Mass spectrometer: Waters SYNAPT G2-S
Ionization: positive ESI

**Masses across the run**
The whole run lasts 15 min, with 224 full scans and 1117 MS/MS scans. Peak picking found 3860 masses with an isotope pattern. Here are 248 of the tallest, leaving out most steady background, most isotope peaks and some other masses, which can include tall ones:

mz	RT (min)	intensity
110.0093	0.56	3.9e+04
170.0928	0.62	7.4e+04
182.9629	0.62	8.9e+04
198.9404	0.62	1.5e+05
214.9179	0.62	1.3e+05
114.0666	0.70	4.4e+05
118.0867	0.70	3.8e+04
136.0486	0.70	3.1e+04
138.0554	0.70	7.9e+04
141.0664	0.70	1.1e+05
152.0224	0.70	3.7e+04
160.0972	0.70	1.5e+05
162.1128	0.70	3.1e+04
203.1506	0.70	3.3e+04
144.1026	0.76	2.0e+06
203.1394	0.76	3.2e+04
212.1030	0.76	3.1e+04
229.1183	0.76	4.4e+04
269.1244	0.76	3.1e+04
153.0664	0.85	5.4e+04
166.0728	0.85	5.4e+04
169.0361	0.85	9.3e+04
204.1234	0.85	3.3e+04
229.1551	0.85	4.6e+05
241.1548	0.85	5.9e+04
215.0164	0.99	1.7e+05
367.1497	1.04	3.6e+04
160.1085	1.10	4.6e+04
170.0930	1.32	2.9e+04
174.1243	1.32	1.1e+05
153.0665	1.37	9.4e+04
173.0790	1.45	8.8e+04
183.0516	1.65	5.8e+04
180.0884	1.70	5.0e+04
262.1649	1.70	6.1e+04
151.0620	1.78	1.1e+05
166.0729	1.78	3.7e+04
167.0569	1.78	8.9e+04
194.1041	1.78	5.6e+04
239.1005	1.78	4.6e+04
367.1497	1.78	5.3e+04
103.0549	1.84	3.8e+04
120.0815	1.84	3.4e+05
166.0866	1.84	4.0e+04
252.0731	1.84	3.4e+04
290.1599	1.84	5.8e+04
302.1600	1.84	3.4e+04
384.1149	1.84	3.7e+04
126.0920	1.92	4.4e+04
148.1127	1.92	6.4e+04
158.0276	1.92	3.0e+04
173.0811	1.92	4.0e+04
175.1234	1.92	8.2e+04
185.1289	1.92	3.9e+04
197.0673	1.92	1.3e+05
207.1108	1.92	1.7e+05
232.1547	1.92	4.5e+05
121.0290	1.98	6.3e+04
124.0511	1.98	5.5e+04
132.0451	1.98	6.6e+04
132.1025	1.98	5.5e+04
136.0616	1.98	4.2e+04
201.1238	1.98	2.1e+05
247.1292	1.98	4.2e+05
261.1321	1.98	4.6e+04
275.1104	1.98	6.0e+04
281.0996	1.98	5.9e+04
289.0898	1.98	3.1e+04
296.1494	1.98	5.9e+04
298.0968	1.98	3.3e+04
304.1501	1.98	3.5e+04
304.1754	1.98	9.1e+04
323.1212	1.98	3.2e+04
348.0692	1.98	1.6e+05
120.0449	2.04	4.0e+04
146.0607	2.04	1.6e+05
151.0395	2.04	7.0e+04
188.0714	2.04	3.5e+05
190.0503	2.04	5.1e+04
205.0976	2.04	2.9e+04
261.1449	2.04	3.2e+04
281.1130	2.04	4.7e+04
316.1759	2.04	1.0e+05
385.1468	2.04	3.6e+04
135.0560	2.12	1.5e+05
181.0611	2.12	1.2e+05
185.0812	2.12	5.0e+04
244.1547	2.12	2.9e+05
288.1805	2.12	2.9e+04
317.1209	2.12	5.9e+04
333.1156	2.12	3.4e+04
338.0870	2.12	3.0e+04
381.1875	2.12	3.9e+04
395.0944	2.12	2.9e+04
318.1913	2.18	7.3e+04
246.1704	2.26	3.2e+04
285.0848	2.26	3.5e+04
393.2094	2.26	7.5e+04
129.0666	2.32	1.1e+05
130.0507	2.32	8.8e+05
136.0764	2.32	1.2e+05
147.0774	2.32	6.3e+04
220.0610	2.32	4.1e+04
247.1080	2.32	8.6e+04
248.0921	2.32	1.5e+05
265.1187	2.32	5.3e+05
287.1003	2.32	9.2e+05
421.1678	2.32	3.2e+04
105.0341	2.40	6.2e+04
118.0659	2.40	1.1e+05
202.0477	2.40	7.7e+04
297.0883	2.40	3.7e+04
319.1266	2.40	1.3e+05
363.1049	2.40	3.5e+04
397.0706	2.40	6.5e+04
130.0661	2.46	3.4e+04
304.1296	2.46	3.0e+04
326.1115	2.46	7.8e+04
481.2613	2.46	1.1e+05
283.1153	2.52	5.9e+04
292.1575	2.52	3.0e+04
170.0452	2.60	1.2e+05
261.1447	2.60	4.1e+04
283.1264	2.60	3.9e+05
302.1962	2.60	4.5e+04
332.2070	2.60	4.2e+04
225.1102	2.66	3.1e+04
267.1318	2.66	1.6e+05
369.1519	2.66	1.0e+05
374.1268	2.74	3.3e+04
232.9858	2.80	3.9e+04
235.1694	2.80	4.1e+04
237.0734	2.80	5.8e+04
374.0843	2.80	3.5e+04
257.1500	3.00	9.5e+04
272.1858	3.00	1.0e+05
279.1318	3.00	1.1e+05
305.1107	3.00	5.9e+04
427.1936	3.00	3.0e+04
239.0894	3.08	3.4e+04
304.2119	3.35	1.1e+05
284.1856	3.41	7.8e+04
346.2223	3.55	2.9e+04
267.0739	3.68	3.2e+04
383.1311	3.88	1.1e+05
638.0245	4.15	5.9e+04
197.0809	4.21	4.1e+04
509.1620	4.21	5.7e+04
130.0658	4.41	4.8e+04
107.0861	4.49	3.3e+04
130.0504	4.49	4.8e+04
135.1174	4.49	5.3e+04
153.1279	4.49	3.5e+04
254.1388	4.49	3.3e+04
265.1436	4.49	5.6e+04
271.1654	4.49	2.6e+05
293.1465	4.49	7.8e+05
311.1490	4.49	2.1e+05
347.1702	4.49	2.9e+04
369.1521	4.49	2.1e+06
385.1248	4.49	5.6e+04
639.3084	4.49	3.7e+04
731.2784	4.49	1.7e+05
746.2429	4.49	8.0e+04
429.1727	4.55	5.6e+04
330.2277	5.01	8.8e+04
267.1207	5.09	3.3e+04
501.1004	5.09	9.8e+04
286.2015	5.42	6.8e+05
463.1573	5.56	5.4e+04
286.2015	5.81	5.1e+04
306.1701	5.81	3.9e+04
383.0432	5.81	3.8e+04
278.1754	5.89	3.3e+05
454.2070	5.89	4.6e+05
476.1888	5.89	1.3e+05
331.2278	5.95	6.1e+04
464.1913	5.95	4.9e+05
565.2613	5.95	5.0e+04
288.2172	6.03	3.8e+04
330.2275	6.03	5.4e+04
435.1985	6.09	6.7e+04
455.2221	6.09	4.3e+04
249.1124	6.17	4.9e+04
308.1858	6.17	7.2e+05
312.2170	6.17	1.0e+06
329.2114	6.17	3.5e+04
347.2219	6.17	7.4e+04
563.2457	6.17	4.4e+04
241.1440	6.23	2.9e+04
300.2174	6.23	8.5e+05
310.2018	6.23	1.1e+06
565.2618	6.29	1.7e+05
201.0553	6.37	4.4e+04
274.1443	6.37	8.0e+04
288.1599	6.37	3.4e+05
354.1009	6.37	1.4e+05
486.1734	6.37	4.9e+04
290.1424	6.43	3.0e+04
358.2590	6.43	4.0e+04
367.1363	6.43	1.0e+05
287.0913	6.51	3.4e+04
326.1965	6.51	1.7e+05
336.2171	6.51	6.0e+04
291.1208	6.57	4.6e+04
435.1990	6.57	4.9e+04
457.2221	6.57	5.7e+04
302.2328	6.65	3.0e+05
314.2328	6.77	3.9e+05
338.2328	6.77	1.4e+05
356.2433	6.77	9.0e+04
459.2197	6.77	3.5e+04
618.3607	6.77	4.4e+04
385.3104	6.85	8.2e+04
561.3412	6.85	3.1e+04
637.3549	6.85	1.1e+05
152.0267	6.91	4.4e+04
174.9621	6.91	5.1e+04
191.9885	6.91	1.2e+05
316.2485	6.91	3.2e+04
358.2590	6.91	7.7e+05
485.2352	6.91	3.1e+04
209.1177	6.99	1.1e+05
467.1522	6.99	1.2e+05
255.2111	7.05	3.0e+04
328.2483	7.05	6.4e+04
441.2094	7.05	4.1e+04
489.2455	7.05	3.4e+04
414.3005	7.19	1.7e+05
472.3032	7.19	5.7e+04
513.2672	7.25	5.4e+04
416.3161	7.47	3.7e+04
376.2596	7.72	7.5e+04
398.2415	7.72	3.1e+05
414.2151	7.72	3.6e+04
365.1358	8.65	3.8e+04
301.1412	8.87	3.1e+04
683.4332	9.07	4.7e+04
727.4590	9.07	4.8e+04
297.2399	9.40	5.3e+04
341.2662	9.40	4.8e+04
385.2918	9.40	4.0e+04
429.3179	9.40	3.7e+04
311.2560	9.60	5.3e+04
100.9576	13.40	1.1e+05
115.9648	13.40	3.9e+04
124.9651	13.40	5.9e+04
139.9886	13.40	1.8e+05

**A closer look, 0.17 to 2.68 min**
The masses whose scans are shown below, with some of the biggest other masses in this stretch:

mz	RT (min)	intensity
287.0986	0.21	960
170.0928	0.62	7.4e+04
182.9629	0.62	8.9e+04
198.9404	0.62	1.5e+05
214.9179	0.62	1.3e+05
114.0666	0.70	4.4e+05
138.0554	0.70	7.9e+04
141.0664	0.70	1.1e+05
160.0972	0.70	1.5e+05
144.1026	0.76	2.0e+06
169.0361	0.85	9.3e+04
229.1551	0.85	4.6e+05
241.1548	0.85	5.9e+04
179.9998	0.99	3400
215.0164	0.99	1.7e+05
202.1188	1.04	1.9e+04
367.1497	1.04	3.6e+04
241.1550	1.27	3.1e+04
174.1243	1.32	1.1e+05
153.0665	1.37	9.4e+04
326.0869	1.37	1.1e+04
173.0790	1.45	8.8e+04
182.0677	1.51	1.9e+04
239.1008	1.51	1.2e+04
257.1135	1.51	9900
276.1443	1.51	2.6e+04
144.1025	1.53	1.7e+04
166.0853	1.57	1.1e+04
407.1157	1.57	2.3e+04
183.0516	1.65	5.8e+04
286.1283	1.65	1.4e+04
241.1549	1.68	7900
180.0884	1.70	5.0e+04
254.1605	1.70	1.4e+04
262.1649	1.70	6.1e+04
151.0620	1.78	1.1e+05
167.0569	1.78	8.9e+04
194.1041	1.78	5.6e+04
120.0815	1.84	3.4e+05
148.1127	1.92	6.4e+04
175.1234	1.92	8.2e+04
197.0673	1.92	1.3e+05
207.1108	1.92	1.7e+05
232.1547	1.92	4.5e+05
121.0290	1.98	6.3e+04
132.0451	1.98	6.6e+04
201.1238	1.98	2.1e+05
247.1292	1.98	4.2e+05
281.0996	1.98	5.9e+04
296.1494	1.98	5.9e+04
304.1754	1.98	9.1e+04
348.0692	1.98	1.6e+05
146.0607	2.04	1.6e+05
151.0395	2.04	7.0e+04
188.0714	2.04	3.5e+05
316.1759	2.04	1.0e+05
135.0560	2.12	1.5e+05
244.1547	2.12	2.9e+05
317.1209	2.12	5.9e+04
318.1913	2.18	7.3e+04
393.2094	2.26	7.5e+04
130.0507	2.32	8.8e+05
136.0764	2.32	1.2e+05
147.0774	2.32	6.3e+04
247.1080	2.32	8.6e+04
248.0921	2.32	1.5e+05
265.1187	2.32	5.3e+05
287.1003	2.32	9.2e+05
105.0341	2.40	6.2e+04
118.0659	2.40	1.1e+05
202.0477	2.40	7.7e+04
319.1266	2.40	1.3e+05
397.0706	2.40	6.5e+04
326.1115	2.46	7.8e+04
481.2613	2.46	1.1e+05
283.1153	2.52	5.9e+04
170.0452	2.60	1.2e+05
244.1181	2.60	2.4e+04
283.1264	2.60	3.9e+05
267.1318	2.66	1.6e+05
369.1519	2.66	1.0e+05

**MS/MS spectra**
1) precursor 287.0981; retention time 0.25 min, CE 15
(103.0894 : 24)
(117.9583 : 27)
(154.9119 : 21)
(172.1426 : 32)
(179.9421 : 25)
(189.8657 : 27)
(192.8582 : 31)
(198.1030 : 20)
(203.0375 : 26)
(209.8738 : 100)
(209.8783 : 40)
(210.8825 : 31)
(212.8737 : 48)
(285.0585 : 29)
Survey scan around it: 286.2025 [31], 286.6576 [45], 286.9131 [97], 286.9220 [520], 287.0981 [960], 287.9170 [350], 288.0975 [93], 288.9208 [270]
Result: No annotation.

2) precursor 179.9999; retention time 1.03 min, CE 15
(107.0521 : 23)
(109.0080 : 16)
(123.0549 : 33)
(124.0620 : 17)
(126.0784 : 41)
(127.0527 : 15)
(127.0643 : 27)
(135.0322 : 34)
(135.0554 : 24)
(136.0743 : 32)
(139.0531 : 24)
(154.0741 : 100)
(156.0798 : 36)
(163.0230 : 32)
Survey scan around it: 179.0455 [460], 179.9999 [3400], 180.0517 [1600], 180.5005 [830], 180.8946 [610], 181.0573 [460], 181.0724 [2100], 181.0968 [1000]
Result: No annotation. The spectrum may be mixed.

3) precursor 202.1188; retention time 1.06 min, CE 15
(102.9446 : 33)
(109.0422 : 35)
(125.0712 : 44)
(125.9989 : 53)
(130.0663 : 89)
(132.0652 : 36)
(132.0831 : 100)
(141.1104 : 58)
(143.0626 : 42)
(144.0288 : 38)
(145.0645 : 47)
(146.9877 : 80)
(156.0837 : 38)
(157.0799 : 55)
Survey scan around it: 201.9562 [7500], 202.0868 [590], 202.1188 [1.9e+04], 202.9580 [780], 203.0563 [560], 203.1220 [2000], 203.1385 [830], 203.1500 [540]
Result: By mass alone: 132.0652 C5H10NO3+.

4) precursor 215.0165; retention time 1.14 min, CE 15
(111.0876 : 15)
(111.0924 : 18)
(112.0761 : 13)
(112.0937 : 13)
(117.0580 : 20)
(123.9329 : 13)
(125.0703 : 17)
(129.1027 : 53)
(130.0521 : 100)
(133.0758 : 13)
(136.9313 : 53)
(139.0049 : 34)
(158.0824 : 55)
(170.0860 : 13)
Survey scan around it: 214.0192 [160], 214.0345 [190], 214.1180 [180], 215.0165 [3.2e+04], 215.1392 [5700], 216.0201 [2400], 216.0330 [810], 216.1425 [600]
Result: No confident match or formula.

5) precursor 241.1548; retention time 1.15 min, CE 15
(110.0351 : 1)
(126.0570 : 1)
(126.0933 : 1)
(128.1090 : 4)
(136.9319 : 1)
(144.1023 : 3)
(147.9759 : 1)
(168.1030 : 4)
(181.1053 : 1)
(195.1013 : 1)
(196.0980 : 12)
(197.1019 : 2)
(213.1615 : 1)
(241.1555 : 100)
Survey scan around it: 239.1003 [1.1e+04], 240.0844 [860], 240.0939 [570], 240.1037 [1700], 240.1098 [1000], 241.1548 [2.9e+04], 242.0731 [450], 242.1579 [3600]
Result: Ion formula probably C12H21N2O3+. A better scan would help confirm this.
Assigned peaks:
- 144.1023: C7H14NO2+ (C5H7NO lost)
- 168.1030: C9H14NO2+ (C3H7NO lost)
- 195.1013: C11H15O3+ (CH6N2 lost)
- 196.0980: C10H14NO3+ (C2H7N lost)
- 213.1615: C11H21N2O2+ (CO lost)
- 241.1555: precursor

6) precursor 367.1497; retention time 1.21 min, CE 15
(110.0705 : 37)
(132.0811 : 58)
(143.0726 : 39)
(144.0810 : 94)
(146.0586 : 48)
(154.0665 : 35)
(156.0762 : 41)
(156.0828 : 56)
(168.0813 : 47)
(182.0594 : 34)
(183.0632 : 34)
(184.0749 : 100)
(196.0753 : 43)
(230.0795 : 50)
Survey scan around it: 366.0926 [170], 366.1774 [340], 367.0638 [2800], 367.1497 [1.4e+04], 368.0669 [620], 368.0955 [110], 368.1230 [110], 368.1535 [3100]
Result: By mass alone: 144.0810 C10H10N+, 132.0811 C9H10N+.

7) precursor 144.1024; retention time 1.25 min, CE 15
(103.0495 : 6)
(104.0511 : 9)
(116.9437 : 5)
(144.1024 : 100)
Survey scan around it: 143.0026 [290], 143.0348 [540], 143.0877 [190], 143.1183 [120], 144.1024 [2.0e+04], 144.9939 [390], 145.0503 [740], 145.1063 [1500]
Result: Ion formula probably C7H14NO2+. A better scan would help confirm this.

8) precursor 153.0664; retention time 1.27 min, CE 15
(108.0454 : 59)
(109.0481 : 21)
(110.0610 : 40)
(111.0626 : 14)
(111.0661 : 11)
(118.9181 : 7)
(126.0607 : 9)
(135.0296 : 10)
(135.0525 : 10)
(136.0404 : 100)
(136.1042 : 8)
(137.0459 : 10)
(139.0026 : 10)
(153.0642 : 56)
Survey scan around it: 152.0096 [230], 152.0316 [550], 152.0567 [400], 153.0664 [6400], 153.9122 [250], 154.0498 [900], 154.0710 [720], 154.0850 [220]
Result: Candidate ion formulas, none certain: C7H9N2O2+, score 0.93. Top candidate: [M+H]+ of C7H8N2O2. Assuming C7H9N2O2+: fragments: 136.0404 C7H6NO2+, 110.0610 C6H8NO+, 108.0454 C6H6NO+. Mass differences fit NH3 to 136.0404, HNCO to 110.0610, CH3NO to 108.0454.

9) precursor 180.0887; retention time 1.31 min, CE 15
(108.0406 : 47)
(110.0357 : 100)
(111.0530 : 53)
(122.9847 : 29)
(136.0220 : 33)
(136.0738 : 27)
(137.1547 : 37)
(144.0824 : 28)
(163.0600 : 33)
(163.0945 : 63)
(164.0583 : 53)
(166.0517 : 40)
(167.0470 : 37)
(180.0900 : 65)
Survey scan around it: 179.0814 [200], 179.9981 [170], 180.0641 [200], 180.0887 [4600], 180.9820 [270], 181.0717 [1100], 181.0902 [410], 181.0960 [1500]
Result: No annotation.

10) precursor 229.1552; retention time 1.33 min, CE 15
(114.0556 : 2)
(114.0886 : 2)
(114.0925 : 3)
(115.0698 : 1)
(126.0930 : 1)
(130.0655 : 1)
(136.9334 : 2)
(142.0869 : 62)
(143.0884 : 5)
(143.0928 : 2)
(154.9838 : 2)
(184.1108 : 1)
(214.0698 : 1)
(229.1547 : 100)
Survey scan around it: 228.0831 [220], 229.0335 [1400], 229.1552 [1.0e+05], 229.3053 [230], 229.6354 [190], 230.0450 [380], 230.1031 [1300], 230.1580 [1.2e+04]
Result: [M]+ of C11H21N2O3; best candidate, uncertain: Tmap, CC(C(=O)N1CCCC1C(=O)[O-])[N+](C)(C)C.
Possible structures (probability):
- Tmap, CC(C(=O)N1CCCC1C(=O)[O-])[N+](C)(C)C as [M]+ 64%
- C[N+](C)(C)CCC(=O)N1CCCC1C(=O)O as [M]+ (in silico) 3%
- none of these 33%
Assigned peaks:
- 114.0925: C6H12NO+
- 142.0869: C7H12NO2+ (C4H9NO lost)
- 229.1547: precursor

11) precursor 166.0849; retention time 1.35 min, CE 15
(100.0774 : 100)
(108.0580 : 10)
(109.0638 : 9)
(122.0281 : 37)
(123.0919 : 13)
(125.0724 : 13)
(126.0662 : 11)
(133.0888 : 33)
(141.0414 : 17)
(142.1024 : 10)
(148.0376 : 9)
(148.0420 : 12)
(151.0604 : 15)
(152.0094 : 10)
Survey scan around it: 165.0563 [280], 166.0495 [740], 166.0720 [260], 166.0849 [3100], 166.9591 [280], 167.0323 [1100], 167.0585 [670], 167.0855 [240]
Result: Composition C9H12NO2+; not identified further. A better scan would help confirm this. Some main peaks are unassigned, so the spectrum may be mixed.

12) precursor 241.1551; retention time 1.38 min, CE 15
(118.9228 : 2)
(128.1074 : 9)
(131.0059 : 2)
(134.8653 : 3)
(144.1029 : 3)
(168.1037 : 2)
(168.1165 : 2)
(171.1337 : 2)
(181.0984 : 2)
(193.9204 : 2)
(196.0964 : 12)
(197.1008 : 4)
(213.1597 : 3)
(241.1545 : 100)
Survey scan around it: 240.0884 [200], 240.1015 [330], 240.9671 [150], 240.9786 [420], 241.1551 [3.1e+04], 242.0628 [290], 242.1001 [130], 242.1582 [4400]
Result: Ion formula probably C12H21N2O3+. A better scan would help confirm this.
Assigned peaks:
- 128.1074: C7H14NO+
- 144.1029: C7H14NO2+ (C5H7NO lost)
- 181.0984: C9H13N2O2+ (C3H8O lost)
- 196.0964: C10H14NO3+ (C2H7N lost)
- 213.1597: C11H21N2O2+ (CO lost)
- 241.1545: precursor

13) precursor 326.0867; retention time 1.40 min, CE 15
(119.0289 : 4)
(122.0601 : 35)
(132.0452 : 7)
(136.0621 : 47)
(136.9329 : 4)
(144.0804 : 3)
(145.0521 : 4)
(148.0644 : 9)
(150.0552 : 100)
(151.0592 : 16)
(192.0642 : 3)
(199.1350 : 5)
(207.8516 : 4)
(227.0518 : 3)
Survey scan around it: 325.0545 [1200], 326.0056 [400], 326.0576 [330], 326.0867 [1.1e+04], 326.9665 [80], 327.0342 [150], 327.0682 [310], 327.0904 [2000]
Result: Ion formula probably C14H16NO8+.
Assigned peaks:
- 122.0601: C7H8NO+
- 132.0452: C8H6NO+
- 150.0552: C8H8NO2+

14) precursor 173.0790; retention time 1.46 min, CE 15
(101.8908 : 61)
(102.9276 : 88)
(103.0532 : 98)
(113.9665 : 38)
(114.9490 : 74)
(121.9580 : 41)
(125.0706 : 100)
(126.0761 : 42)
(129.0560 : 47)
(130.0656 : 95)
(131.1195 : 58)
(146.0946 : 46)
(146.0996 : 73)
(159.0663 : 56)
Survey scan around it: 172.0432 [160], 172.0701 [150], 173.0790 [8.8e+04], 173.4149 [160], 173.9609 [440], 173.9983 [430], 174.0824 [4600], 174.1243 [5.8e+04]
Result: Unassigned.

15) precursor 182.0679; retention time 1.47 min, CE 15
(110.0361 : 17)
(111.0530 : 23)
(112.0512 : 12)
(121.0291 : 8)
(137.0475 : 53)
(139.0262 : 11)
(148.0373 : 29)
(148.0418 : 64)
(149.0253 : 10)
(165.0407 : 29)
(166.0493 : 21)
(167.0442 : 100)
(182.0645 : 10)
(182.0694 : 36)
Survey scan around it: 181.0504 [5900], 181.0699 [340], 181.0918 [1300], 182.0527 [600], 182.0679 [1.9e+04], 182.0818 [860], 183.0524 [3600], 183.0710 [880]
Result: C6H8N5O2+; most likely C6H7N5O2 as [M+H]+. No structure assigned. Class: Imidazopyrimidines.
Assigned peaks:
- 112.0512: C4H6N3O+ (C2H2N2O lost)
- 139.0262: C4H3N4O2+ (C2H5N lost)
- 165.0407: C6H5N4O2+ (NH3 lost)
- 182.0694: precursor

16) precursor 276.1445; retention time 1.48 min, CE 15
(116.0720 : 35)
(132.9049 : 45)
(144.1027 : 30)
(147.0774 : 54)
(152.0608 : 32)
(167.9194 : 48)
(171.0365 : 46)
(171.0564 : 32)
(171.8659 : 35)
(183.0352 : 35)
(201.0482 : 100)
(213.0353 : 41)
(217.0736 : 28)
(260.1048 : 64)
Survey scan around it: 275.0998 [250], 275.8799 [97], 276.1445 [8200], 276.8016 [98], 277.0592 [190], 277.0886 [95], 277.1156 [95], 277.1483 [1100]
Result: Ion formula probably C12H22NO6+. The call may need more than this one scan. Some main peaks are unassigned, so the spectrum may be mixed.

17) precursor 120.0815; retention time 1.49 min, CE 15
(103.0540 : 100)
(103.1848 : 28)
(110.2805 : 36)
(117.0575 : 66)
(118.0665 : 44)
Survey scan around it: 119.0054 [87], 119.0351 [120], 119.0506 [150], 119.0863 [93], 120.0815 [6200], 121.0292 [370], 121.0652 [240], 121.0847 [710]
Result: Composition C8H10N+; not identified further.

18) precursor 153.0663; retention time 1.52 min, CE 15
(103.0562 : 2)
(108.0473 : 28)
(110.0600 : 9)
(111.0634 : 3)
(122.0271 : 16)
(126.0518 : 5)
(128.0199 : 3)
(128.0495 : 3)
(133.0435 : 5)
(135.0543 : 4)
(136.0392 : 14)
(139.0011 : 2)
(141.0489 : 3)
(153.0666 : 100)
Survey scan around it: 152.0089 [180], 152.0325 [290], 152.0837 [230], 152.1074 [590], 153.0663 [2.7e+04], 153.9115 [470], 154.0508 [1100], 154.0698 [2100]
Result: Composition C7H9N2O2+; not identified further. A better scan would help confirm this.

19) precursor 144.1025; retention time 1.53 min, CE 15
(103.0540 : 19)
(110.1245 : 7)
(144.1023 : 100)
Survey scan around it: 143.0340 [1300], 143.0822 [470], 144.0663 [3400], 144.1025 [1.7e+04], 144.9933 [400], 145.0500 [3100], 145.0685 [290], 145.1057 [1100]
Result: Ion formula probably C7H14NO2+. A better scan would help confirm this.

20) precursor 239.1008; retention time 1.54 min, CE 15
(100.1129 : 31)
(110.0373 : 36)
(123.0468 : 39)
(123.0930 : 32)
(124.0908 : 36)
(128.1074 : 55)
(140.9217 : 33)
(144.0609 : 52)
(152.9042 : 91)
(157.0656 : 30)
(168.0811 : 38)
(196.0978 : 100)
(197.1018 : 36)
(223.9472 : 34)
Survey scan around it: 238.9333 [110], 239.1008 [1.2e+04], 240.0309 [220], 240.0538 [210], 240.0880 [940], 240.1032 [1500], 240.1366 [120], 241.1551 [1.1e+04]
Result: Ion formula probably C11H15N2O4+. Another ion of the same compound would help confirm this. Some main peaks are unassigned, so the spectrum may be mixed.

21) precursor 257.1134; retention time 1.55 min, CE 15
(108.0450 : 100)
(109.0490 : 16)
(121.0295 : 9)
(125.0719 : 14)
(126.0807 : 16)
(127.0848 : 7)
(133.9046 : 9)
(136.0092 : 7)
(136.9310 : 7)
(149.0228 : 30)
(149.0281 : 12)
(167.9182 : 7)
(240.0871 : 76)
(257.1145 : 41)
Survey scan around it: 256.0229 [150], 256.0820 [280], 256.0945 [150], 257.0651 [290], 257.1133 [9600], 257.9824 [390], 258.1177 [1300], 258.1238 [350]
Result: Ion formula probably C11H17N2O5+.
Possible structures for C11H16N2O5 [M+H]+ (probability):
- 1-(beta-Ribofuranosyl)-1,4-dihydronicotinamide, NC(=O)C1=CN(C2OC(CO)C(O)C2O)C=CC1 38%
- NC(=O)C1=CN(C2OC(CO)C(O)C2O)CC=C1 8%
- NC(=O)C1=CC=CN(C2OC(CO)C(O)C2O)C1 3%
- none of these 51%
Assigned peaks:
- 108.0450: C6H6NO+
- 121.0295: C7H5O2+
- 125.0719: C6H9N2O+
- 149.0228: C8H5O3+
- 240.0871: C11H14NO5+ (NH3 lost)
- 257.1145: precursor

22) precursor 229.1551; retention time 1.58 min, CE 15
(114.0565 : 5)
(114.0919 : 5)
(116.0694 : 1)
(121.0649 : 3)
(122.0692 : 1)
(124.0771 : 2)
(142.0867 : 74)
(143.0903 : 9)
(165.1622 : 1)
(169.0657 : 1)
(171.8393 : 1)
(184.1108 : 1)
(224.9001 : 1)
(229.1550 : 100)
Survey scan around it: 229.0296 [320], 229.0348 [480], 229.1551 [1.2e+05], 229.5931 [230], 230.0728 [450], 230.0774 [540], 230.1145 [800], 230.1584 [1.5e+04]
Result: [M]+ of C11H21N2O3; best candidate, uncertain: Tmap, CC(C(=O)N1CCCC1C(=O)[O-])[N+](C)(C)C.
Possible structures (probability):
- Tmap, CC(C(=O)N1CCCC1C(=O)[O-])[N+](C)(C)C as [M]+ 67%
- C[N+](C)(C)CCC(=O)N1CCCC1C(=O)O as [M]+ (in silico) 3%
- none of these 30%
Assigned peaks:
- 114.0919: C6H12NO+
- 142.0867: C7H12NO2+ (C4H9NO lost)
- 229.1550: precursor

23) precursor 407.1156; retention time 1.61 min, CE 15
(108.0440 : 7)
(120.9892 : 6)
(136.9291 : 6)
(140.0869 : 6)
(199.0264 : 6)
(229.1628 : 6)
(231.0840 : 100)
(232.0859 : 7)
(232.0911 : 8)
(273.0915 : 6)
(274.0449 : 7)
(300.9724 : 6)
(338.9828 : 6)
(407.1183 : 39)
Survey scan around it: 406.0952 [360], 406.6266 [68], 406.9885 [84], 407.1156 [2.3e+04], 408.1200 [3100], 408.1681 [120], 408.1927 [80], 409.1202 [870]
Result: Ion formula probably C14H24NaO12+. A better scan would help confirm this.
Assigned peaks:
- 120.9892: C4H2NaO3+
- 231.0840: C8H16NaO6+
- 407.1183: precursor

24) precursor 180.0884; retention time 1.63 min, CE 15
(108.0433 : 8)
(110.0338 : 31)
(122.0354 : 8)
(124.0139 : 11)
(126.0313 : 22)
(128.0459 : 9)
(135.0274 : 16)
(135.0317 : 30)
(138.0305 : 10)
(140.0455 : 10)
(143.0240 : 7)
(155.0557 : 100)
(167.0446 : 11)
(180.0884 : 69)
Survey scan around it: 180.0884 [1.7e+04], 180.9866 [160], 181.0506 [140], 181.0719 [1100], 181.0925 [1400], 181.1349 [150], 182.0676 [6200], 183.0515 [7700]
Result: Composition C7H10N5O+; not identified further. A better scan would help confirm this. Some main peaks are unassigned, so the spectrum may be mixed.

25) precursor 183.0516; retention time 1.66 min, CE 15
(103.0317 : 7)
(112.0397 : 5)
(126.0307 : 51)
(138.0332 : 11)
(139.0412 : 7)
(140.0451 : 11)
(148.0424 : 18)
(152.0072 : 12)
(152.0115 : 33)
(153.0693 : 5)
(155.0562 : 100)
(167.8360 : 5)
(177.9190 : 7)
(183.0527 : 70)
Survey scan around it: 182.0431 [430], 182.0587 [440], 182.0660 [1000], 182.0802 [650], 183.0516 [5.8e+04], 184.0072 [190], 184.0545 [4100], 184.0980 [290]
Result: C6H7N4O3+; most likely C6H6N4O3 as [M+H]+. No structure assigned. Class: Imidazopyrimidines. A better scan would help confirm this.
Possible structures for C6H6N4O3 [M+H]+ (probability):
- 1-methyluric acid, Cn1c(=O)[nH]c2[nH]c(=O)[nH]c2c1=O 44%
- CN1C(=O)NC(=N)C(=NC=O)C1=O 11%
- 2-methoxy-7,9-dihydro-1H-purine-6,8-dione, COc1nc2[nH]c(=O)[nH]c2c(=O)[nH]1 5%
- none of these 40%
Assigned peaks:
- 112.0397: C5H6NO2+ (CHN3O lost)
- 126.0307: C4H4N3O2+ (C2H3NO lost)
- 140.0451: C5H6N3O2+ (HNCO lost)
- 155.0562: C5H7N4O2+ (CO lost)
- 183.0527: precursor

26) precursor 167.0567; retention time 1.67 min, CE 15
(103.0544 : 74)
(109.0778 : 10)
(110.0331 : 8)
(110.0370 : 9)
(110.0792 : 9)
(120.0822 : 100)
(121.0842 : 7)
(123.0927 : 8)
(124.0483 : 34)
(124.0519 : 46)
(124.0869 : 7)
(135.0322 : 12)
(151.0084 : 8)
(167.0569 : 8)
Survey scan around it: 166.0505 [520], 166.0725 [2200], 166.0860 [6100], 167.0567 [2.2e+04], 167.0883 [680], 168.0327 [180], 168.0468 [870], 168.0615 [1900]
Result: Composition C6H7N4O2+; not identified further. A better scan would help confirm this. Some main peaks are unassigned, so the spectrum may be mixed.

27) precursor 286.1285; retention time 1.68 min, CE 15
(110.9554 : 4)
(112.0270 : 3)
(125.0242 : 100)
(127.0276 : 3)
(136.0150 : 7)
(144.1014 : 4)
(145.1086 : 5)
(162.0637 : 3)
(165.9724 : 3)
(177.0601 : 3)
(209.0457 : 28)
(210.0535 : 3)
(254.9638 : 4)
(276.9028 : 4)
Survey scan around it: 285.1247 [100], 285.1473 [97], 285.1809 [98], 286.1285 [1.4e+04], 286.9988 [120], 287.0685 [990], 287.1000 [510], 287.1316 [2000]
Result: Ion formula probably C13H20NO6+.
Assigned peaks:
- 125.0242: C6H5O3+
- 209.0457: C10H9O5+

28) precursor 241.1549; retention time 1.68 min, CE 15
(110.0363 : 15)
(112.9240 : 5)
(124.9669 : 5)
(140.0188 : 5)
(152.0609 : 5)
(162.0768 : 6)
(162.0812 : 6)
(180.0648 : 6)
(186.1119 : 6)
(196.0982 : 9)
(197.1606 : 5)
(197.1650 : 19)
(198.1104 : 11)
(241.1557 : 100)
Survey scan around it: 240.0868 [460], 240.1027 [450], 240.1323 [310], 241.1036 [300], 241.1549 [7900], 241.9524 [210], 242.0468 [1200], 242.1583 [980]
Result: Ion formula probably C12H21N2O3+. The call may need more than this one scan.

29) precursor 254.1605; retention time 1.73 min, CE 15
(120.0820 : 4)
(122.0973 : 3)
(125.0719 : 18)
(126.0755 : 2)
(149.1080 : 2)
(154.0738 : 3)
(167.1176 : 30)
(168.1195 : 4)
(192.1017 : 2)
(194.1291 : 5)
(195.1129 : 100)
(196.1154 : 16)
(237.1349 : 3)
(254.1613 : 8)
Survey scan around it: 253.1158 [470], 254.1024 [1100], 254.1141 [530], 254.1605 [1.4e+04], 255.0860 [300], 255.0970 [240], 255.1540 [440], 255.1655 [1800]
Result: Tentatively Verpacamide A, NC(N)=NCCCC1NC(=O)C2CCCN2C1=O or a related isomer (C11H19N5O2, [M+H]+).
Assigned peaks:
- 125.0719: C6H9N2O+
- 167.1176: C9H15N2O+ (C2H5N3O lost)
- 194.1291: C10H16N3O+ (CH4N2O lost)
- 195.1129: C10H15N2O2+ (CH5N3 lost)
- 254.1613: precursor

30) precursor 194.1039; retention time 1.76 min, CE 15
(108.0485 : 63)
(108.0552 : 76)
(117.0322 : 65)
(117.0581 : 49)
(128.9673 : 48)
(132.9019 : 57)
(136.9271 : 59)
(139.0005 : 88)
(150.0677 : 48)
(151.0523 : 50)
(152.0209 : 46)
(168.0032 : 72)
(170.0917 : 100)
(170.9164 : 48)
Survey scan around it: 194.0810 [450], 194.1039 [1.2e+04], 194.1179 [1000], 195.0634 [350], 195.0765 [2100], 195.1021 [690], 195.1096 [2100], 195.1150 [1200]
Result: Ion formula probably C8H12N5O+. A better scan would help confirm this. Some main peaks are unassigned, so the spectrum may be mixed.

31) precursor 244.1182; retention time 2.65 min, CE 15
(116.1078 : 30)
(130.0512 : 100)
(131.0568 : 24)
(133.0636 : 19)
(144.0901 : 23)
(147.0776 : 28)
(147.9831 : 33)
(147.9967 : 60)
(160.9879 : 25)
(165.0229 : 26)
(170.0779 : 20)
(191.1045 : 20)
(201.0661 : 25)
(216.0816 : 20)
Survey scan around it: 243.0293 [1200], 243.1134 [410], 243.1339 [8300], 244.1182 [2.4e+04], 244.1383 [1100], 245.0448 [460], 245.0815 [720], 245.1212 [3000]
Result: Ion formula probably C11H18NO5+. Another ion of the same compound would help confirm this. Some main peaks are unassigned, so the spectrum may be mixed.

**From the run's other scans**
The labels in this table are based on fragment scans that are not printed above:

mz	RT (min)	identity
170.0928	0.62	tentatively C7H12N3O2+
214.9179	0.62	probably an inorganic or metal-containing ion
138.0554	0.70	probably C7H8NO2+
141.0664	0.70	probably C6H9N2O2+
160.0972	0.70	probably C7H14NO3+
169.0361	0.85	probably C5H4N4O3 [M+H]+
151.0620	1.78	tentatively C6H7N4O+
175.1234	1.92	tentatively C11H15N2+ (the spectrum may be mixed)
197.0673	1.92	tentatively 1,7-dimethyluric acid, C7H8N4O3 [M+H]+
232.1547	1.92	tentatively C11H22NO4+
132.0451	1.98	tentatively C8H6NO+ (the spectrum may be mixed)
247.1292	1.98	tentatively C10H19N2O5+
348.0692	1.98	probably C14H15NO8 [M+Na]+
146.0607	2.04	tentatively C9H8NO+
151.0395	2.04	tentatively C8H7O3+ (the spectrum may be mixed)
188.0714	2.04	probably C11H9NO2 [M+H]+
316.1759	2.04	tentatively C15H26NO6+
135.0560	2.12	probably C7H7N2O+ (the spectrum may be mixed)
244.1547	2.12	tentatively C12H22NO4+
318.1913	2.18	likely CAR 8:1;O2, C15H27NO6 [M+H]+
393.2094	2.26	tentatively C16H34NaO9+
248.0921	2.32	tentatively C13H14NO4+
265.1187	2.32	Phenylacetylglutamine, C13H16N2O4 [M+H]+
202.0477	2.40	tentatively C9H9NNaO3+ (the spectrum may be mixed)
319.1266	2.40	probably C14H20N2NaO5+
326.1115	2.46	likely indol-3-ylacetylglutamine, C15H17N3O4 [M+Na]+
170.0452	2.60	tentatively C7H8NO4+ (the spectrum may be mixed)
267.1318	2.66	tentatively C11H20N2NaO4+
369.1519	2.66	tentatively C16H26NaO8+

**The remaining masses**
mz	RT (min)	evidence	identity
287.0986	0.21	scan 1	unknown
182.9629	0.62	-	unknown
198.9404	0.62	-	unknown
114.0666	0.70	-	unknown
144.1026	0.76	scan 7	tentatively C7H14NO2+
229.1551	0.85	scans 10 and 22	tentatively Tmap, C11H21N2O3 [M]+
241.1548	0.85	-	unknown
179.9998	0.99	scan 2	unknown
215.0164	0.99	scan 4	unknown
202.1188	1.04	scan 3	unknown
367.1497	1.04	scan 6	unknown
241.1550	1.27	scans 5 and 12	tentatively C12H21N2O3+
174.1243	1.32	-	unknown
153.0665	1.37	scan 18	probably C7H9N2O2+
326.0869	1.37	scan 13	tentatively C14H16NO8+
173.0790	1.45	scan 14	unknown
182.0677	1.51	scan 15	probably C6H7N5O2 [M+H]+
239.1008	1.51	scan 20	tentatively C11H15N2O4+ (the spectrum may be mixed)
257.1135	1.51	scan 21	tentatively C11H17N2O5+
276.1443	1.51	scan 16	tentatively C12H22NO6+ (the spectrum may be mixed)
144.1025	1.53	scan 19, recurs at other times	tentatively C7H14NO2+ (perhaps background, or a peak's tail)
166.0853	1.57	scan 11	probably C9H12NO2+ (the spectrum may be mixed)
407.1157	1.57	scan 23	tentatively C14H24NaO12+
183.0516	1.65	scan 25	probably C6H6N4O3 [M+H]+
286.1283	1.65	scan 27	tentatively C13H20NO6+
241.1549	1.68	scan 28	tentatively C12H21N2O3+
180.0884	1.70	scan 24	probably C7H10N5O+ (the spectrum may be mixed)
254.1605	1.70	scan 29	tentatively Verpacamide A or an isomer, C11H19N5O2 [M+H]+
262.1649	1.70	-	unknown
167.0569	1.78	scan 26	probably C6H7N4O2+ (the spectrum may be mixed)
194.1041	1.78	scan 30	tentatively C8H12N5O+ (the spectrum may be mixed)
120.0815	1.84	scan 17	probably C8H10N+
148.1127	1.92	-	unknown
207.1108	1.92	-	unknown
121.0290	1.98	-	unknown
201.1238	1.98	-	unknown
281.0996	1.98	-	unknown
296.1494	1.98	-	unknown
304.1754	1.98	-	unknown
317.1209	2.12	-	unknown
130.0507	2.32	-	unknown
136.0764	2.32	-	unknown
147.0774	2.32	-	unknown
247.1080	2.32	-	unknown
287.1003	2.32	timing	probably [M+Na]+ of the molecule that gives 265.1187 (Phenylacetylglutamine)
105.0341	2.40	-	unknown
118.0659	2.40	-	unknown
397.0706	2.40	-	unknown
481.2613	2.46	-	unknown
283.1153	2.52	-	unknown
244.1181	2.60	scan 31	tentatively C11H18NO5+ (the spectrum may be mixed)
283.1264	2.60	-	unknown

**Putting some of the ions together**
- At 2.32 min, 2 masses probably come from one molecule, Phenylacetylglutamine (C13H16N2O4): 265.1187 [M+H]+ and 287.1003 [M+Na]+.